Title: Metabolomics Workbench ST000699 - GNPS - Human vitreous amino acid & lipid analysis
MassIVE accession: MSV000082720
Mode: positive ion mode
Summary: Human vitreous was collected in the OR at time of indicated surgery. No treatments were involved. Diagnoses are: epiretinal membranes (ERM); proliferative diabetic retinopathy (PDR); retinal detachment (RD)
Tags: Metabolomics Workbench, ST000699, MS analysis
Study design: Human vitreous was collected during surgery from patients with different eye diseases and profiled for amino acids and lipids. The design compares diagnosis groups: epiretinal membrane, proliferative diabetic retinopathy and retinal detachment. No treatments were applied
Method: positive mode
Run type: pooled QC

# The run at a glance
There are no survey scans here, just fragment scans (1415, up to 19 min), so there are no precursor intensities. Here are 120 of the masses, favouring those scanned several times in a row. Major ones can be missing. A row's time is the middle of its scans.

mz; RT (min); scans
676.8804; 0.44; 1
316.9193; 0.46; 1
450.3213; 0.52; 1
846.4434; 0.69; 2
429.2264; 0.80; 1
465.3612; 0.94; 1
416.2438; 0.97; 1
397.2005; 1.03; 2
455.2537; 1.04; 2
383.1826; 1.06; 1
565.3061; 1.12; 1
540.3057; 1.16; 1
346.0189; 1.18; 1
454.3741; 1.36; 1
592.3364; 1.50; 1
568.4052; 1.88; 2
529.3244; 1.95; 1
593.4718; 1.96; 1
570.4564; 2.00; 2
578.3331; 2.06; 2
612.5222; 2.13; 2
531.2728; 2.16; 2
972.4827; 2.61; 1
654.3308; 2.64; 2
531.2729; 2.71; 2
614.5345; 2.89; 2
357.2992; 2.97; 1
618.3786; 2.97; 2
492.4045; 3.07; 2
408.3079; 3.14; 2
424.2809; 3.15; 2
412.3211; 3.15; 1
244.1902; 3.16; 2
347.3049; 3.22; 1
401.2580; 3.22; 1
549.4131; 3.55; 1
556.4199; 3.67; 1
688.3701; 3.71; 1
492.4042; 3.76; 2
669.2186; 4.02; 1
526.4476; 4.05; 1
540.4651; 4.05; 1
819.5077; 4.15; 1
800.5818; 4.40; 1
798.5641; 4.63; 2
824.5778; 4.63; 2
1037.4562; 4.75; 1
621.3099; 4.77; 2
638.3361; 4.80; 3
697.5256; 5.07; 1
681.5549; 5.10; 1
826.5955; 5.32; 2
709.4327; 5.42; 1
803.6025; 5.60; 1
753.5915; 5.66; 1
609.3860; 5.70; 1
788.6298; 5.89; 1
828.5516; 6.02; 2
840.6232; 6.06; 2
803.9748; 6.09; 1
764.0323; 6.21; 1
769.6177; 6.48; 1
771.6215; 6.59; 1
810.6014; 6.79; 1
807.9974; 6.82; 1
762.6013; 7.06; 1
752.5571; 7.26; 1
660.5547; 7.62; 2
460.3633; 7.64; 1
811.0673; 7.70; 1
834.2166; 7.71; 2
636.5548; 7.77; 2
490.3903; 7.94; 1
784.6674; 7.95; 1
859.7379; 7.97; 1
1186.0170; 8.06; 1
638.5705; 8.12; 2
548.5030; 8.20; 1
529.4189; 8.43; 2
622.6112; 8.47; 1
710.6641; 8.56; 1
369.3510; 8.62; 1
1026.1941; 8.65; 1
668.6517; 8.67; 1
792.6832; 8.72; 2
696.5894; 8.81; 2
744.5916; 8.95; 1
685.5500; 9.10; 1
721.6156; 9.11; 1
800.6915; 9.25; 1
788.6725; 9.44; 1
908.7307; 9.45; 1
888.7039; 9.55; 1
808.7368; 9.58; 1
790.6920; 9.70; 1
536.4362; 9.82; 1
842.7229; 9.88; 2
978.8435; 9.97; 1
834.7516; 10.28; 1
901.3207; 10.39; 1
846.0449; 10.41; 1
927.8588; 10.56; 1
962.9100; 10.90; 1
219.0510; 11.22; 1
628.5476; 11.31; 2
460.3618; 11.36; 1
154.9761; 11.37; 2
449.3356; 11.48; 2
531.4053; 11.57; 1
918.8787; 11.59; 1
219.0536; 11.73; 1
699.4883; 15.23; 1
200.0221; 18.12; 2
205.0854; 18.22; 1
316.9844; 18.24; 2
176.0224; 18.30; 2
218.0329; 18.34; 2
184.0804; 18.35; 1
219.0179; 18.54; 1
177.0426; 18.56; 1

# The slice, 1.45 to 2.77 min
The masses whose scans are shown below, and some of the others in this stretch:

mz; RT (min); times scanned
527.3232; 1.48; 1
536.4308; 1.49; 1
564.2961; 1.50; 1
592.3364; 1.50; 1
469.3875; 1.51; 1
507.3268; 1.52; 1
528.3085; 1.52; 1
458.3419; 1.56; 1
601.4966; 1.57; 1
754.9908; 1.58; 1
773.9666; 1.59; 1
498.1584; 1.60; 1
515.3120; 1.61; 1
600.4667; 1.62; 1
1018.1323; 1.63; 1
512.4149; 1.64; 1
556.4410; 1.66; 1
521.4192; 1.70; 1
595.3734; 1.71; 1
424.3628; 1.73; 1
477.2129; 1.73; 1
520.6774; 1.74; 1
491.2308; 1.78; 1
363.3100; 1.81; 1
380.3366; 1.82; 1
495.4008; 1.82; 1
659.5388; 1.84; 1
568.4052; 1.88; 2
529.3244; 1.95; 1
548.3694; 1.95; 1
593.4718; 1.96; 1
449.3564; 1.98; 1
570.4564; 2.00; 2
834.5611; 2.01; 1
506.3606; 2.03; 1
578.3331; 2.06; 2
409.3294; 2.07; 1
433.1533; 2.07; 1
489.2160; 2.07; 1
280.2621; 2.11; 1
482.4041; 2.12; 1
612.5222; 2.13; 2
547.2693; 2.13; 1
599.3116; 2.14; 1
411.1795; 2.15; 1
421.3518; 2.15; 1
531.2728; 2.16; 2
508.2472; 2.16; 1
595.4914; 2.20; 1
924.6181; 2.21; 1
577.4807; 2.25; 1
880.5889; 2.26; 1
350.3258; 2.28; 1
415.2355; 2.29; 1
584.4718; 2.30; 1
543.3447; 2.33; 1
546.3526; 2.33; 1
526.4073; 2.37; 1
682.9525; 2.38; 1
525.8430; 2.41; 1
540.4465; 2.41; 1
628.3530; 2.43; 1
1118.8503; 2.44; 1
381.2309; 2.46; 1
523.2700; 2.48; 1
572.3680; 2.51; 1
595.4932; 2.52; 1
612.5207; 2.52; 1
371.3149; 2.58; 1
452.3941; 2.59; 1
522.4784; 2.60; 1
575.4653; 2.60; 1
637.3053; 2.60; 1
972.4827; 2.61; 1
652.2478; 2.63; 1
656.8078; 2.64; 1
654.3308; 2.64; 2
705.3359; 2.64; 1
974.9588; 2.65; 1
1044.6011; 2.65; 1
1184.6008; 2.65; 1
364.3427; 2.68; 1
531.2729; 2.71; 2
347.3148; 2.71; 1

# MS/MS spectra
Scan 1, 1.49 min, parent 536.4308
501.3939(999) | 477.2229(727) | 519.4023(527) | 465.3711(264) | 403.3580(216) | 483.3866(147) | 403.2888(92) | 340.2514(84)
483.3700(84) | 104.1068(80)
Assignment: Precursor loses NH3 to 519.4023, H2O + NH3 to 501.3939. By mass alone: 104.1068 C5H14NO+. No confident formula. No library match.

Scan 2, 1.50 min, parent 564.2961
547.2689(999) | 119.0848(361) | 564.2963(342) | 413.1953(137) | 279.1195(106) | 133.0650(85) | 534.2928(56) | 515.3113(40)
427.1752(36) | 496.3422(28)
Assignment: Tentative composition C33H42NO7+. Estimated probability 0.57.
Peaks:
119.0848 = C9H11+
133.0650 = C9H9O+
413.1953 = C24H29O6+
547.2689 = C33H39O7+ loss of NH3
564.2963 = precursor

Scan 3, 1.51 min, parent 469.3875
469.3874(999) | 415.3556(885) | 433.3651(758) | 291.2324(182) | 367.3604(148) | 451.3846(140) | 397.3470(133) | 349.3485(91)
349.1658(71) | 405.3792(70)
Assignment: Likely formula C28H52O5 ([M+H]+, ion C28H53O5+). Estimated probability 0.85.
Peaks:
349.3485 = C24H45O+
397.3470 = C28H45O+
415.3556 = C28H47O2+ loss of 3 H2O
433.3651 = C28H49O3+ loss of 2 H2O
469.3874 = precursor

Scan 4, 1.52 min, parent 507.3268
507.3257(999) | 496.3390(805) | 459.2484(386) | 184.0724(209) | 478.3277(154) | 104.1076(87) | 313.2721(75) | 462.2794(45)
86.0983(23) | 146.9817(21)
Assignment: Tentative composition C27H48NaO7+. Another ion of the same compound would help confirm this.

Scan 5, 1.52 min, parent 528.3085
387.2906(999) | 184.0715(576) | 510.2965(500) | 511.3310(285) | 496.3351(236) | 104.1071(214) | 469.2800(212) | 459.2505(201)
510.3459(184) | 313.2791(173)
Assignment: Tentative composition C27H47NO7P+. Estimated probability 0.88. Likely class: Glycerophospholipids.
Peaks:
104.1071 = C5H14NO+
387.2906 = C25H39O3+
459.2505 = C23H40O7P+ loss of C4H7N
510.2965 = C27H45NO6P+ loss of H2O

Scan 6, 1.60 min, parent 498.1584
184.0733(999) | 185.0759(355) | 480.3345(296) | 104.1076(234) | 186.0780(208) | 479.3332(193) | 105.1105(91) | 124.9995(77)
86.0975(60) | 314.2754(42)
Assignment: By mass alone: 104.1076 C5H14NO+. Often a marker: 104.1076 (choline); isomers are possible. No confident formula. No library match.

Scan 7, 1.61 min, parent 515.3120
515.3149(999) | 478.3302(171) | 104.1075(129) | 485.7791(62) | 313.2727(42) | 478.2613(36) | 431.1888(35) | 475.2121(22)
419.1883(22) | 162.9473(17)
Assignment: By mass alone: 104.1075 C5H14NO+. Often a marker: 104.1075 (choline); isomers are possible. No confident formula. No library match.

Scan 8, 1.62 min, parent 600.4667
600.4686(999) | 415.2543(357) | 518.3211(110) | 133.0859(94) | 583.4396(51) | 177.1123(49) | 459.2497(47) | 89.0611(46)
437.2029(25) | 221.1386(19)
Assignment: Tentatively Polidocanol, CCCCCCCCCCCCOCCOCCOCCOCCOCCOCCOCCOCCOCCO or a related isomer (C30H62O10, [M+NH4]+). Estimated probability 0.66. Likely class: Organooxygen compounds.
Peaks:
133.0859 = C6H13O3+
177.1123 = C8H17O4+
221.1386 = C10H21O5+
415.2543 = C18H39O10+
583.4396 = C30H63O10+ loss of NH3
600.4686 = precursor

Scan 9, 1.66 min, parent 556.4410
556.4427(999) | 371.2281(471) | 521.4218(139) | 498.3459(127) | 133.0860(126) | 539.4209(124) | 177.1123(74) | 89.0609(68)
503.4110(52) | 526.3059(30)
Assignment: Tentatively Octaethylene glycol monododecyl ether, CCCCCCCCCCCCOCCOCCOCCOCCOCCOCCOCCOCCO or a related isomer (C28H58O9, [M+NH4]+). Estimated probability 0.60. Likely class: Organooxygen compounds.
Peaks:
133.0860 = C6H13O3+
177.1123 = C8H17O4+
371.2281 = C16H35O9+
556.4427 = precursor

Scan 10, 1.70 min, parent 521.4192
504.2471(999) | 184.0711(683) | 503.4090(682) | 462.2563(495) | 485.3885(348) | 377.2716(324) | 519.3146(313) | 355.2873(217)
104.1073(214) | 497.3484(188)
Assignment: Precursor loses H2O to 503.4090. By mass alone: 104.1073 C5H14NO+. Often a marker: 104.1073 (choline); isomers are possible. No confident formula. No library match.

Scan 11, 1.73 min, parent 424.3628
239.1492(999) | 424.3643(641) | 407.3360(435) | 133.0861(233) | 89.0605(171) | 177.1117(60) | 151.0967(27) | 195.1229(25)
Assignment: Likely Laureth-5, CCCCCCCCCCCCOCCOCCOCCOCCOCCO or a close isomer (C22H46O6, [M+NH4]+). Estimated probability 0.78. Likely class: Organooxygen compounds.
Peaks:
239.1492 = C10H23O6+
407.3360 = C22H47O6+ loss of NH3
424.3643 = precursor

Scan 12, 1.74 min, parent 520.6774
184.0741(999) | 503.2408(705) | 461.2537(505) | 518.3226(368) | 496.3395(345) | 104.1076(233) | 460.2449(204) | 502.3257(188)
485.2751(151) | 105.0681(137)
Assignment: By mass alone: 104.1076 C5H14NO+. Often a marker: 104.1076 (choline); isomers are possible. No confident formula. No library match.

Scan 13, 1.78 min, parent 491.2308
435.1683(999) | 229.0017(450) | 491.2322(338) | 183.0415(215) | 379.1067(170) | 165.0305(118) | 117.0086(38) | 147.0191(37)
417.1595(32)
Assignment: Tentative composition C23H41O7P2+. Estimated probability 0.59. Likely class: Benzene and substituted derivatives.
Peaks:
165.0305 = C5H10O4P+
229.0017 = C5H11O6P2+
379.1067 = C15H25O7P2+
435.1683 = C19H33O7P2+ loss of C4H8
491.2322 = precursor

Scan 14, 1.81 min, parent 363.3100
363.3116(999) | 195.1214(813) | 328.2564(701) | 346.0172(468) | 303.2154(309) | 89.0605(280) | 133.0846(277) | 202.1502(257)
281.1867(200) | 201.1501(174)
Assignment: Tentative composition C20H43O5+.

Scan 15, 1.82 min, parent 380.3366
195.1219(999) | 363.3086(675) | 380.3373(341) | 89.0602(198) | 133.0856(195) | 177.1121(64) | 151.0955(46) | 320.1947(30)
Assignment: Likely 3,6,9,12-Tetraoxatetracosan-1-ol, CCCCCCCCCCCCOCCOCCOCCOCCO or a close isomer (C20H42O5, [M+NH4]+). Estimated probability 0.79. Likely class: Organooxygen compounds.
Peaks:
151.0955 = C6H15O4+
195.1219 = C8H19O5+
363.3086 = C20H43O5+ loss of NH3
380.3373 = precursor

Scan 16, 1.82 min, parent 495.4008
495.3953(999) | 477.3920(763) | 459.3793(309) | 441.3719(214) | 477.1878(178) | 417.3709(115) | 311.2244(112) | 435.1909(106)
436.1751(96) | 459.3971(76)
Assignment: Precursor loses H2O to 477.3920, 2 H2O to 459.3793. No confident formula. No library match.

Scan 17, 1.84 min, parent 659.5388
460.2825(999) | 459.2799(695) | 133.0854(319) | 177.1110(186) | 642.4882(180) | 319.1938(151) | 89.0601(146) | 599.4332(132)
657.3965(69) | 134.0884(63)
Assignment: Tentative composition C36H76NaO8+. Another ion of the same compound would help confirm this.

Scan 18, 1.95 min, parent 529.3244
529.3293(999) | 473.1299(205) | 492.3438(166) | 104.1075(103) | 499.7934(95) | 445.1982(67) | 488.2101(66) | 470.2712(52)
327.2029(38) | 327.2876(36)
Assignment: By mass alone: 104.1075 C5H14NO+. Often a marker: 104.1075 (choline); isomers are possible. No confident formula. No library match.

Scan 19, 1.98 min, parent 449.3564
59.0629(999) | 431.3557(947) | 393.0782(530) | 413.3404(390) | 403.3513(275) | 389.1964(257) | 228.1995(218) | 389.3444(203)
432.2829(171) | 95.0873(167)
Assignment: Precursor loses CH2O2 to 403.3513. No confident formula. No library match.

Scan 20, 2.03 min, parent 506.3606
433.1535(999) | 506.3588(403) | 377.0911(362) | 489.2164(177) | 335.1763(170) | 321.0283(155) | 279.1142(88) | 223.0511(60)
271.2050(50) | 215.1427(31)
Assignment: Tentative composition C26H53NO6P+. Some main peaks are unassigned, so the spectrum may be mixed.

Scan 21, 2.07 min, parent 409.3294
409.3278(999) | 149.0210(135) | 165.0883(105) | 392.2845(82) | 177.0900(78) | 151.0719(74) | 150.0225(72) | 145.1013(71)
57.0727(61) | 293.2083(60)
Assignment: By mass alone: 145.1013 C11H13+. No confident formula. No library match.

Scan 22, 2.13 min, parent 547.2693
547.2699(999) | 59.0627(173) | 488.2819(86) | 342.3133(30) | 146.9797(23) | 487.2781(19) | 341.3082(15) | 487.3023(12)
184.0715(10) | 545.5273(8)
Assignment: Tentative composition C25H45N2O7P2+. Another ion of the same compound would help confirm this.

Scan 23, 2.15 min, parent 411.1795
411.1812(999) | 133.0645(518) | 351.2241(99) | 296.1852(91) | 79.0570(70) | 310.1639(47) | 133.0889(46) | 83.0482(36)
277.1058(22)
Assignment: Tentative formulas, best first: C20H28KN4O3+, score 0.55. If right, neutral C20H28N4O3, [M+K]+. If C20H28KN4O3+: fragment formulas: 277.1058 C11H18KN4O2+, 133.0645 C9H9O+. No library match.

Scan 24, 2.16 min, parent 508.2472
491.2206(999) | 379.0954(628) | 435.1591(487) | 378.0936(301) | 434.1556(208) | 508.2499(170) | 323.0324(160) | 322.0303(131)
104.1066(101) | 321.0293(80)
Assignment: Precursor loses NH3 to 491.2206. By mass alone: 104.1066 C5H14NO+. Tentative formulas, best first: C25H38N3O6S+, score 0.40. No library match.

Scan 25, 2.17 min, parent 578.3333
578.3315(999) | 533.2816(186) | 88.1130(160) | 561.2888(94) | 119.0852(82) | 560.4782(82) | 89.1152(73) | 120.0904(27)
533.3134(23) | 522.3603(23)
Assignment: Precursor loses CH3NO to 533.3134. By mass alone: 119.0852 C9H11+, 88.1130 C5H14N+. No confident formula. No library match.

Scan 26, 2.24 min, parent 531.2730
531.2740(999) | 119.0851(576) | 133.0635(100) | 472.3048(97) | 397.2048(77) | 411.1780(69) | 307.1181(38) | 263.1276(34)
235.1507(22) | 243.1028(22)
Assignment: Tentative composition C33H39O6+. Another ion of the same compound would help confirm this. Estimated probability 0.69.
Peaks:
119.0851 = C9H11+
263.1276 = C15H19O4+
307.1181 = C16H19O6+
411.1780 = C24H27O6+
531.2740 = precursor

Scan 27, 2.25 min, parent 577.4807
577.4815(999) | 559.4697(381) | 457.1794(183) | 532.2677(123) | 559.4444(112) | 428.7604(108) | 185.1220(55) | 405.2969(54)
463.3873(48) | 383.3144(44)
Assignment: Tentative composition C36H65O5+.

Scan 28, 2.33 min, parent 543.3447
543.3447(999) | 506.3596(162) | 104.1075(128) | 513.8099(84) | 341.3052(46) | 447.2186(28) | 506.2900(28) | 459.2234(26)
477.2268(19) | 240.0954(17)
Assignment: By mass alone: 104.1075 C5H14NO+. Often a marker: 104.1075 (choline); isomers are possible. No confident formula. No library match.

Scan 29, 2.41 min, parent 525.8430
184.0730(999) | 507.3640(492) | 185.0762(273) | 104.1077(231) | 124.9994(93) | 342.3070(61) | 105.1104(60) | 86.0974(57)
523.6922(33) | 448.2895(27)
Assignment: By mass alone: 104.1077 C5H14NO+, 86.0974 C5H12N+. Often a marker: 104.1077 (choline); isomers are possible. No confident formula. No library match.

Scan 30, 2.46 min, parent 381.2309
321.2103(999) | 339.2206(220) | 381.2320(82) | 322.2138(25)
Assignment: Precursor loses C2H2O to 339.2206, C2H4O2 to 321.2103. Tentative formulas, best first: C18H37O6S+, score 0.13. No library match.

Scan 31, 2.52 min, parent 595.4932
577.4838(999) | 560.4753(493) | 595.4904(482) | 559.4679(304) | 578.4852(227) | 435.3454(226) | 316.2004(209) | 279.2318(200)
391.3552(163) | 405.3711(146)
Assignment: Likely formula C36H66O6 ([M+H]+, ion C36H67O6+). A better scan would help confirm this. Estimated probability 0.82.
Peaks:
279.2318 = C18H31O2+
391.3552 = C26H47O2+
405.3711 = C27H49O2+
435.3454 = C27H47O4+
577.4838 = C36H65O5+ loss of H2O
595.4904 = precursor

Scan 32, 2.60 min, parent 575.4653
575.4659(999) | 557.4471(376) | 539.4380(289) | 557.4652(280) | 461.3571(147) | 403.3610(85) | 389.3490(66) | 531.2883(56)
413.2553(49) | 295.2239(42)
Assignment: Tentative composition C36H63O5+.

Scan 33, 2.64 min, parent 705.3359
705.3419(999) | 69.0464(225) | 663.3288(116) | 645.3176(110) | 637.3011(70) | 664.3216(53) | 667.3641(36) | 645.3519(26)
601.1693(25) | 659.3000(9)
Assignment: Precursor loses C2H2O to 663.3288, C2H4O2 to 645.3176. No confident formula. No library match.

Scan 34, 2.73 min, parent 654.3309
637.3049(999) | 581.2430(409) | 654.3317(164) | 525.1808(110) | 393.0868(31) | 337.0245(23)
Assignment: Tentatively CC(C)(C)c1ccc(OP2(=O)OCC3(CO2)COP(=O)(Oc2ccc(C(C)(C)C)cc2C(C)(C)C)OC3)c(C(C)(C)C)c1 (C33H50O8P2, [M+NH4]+). Estimated probability 0.63.
Peaks:
525.1808 = C25H35O8P2+
581.2430 = C29H43O8P2+ loss of C4H11N
637.3049 = C33H51O8P2+ loss of NH3
654.3317 = precursor
Possible structures for C33H50O8P2 [M+NH4]+ (probability):
0.63 CC(C)(C)c1ccc(OP2(=O)OCC3(CO2)COP(=O)(Oc2ccc(C(C)(C)C)cc2C(C)(C)C)OC3)c(C(C)(C)C)c1
0.37 something else

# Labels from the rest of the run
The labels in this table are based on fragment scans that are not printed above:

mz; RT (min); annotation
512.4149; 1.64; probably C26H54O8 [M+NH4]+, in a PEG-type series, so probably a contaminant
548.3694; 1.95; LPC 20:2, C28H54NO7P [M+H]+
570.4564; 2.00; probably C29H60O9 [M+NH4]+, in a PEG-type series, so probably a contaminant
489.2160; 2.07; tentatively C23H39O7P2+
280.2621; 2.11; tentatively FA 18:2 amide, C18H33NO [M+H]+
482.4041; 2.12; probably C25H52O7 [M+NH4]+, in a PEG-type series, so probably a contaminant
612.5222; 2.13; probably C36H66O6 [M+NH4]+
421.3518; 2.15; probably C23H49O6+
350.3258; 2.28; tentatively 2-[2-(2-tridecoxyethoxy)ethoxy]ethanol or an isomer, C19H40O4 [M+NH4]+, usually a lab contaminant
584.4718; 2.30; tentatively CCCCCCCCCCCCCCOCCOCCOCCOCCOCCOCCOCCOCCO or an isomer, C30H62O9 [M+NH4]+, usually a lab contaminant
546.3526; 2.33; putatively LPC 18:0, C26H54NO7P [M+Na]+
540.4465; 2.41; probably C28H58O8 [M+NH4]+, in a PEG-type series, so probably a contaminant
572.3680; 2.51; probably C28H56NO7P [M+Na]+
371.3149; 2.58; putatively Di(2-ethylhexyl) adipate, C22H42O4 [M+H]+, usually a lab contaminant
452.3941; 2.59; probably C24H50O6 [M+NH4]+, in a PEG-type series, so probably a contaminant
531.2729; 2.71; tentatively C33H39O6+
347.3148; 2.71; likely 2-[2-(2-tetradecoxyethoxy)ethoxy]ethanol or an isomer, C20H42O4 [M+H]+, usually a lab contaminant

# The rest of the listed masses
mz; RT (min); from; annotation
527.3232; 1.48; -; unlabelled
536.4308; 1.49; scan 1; unlabelled
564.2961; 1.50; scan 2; tentatively C33H42NO7+
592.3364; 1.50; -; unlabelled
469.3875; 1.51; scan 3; probably C28H52O5 [M+H]+
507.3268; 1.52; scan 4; tentatively C27H48NaO7+
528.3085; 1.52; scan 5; tentatively C27H47NO7P+
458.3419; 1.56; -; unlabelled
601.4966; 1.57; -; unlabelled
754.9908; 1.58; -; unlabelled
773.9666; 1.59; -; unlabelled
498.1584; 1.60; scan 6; unlabelled
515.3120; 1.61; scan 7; unlabelled
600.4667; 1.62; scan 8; tentatively Polidocanol or an isomer, C30H62O10 [M+NH4]+, usually a lab contaminant
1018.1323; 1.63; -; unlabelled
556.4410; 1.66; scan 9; tentatively Octaethylene glycol monododecyl ether or an isomer, C28H58O9 [M+NH4]+, usually a lab contaminant
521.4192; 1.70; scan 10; unlabelled
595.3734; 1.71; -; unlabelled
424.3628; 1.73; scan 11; likely Laureth-5 or an isomer, C22H46O6 [M+NH4]+, usually a lab contaminant
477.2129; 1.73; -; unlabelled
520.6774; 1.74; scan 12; unlabelled
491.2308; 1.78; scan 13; tentatively C23H41O7P2+
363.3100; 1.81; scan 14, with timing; probably [M+H]+ of the molecule that gives 380.3366 (likely 3,6,9,12-Tetraoxatetracosan-1-ol or an isomer), usually a lab contaminant
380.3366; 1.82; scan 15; likely 3,6,9,12-Tetraoxatetracosan-1-ol or an isomer, C20H42O5 [M+NH4]+, usually a lab contaminant
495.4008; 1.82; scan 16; unlabelled
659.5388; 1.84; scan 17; tentatively C36H76NaO8+
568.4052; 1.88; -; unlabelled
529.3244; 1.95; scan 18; unlabelled
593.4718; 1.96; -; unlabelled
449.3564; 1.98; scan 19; unlabelled
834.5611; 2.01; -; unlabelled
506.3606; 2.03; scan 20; tentatively C26H53NO6P+ (the spectrum may be mixed)
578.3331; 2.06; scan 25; unlabelled
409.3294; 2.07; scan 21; unlabelled
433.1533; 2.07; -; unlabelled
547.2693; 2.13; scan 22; tentatively C25H45N2O7P2+
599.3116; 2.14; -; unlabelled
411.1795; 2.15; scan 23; unlabelled
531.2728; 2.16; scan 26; tentatively C33H39O6+
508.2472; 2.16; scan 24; unlabelled
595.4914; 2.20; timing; probably [M+H]+ of the molecule that gives 612.5222 (C36H66O6)
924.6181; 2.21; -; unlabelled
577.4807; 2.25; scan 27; tentatively C36H65O5+
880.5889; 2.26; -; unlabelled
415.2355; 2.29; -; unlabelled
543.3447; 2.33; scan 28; unlabelled
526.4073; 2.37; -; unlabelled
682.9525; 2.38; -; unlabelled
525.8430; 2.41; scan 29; unlabelled
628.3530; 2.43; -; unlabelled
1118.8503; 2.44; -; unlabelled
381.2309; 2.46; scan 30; unlabelled
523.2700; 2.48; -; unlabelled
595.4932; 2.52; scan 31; probably C36H66O6 [M+H]+
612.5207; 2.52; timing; probably [M+NH4]+ of the molecule that gives 595.4932 (C36H66O6)
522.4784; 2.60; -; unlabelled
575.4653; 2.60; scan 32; tentatively C36H63O5+
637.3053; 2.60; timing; probably [M+H]+ of the molecule that gives 654.3308 (C33H50O8P2), usually a lab contaminant
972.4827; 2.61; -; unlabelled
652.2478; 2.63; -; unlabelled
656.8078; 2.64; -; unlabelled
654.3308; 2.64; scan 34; tentatively CC(C)(C)c1ccc(OP2(=O)OCC3(CO2)COP(=O)(Oc2ccc(C(C)(C)C)cc2C(C)(C)C)OC3)c(C(C)(C)C)c1, C33H50O8P2 [M+NH4]+, usually a lab contaminant
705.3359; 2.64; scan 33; unlabelled
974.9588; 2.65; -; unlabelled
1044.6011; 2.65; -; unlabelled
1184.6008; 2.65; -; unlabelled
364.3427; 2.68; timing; probably [M+NH4]+ of the molecule that gives 347.3148 (likely 2-[2-(2-tetradecoxyethoxy)ethoxy]ethanol or an isomer), usually a lab contaminant

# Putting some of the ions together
- At 1.82 min, 2 masses probably come from one molecule, likely 3,6,9,12-Tetraoxatetracosan-1-ol or an isomer (C20H42O5), usually a lab contaminant: 380.3366 [M+NH4]+ and 363.3100 [M+H]+.
- At 2.13 min, 2 masses probably come from one molecule, C36H66O6: 612.5222 [M+NH4]+ and 595.4914 [M+H]+.
- At 2.52 min, 2 masses probably come from one molecule, C36H66O6: 595.4932 [M+H]+ and 612.5207 [M+NH4]+.
- At 2.64 min, 2 masses probably come from one molecule, tentatively CC(C)(C)c1ccc(OP2(=O)OCC3(CO2)COP(=O)(Oc2ccc(C(C)(C)C)cc2C(C)(C)C)OC3)c(C(C)(C)C)c1 (C33H50O8P2), usually a lab contaminant: 654.3308 [M+NH4]+ and 637.3053 [M+H]+.
- At 2.71 min, 2 masses probably come from one molecule, likely 2-[2-(2-tetradecoxyethoxy)ethoxy]ethanol or an isomer (C20H42O4), usually a lab contaminant: 347.3148 [M+H]+ and 364.3427 [M+NH4]+.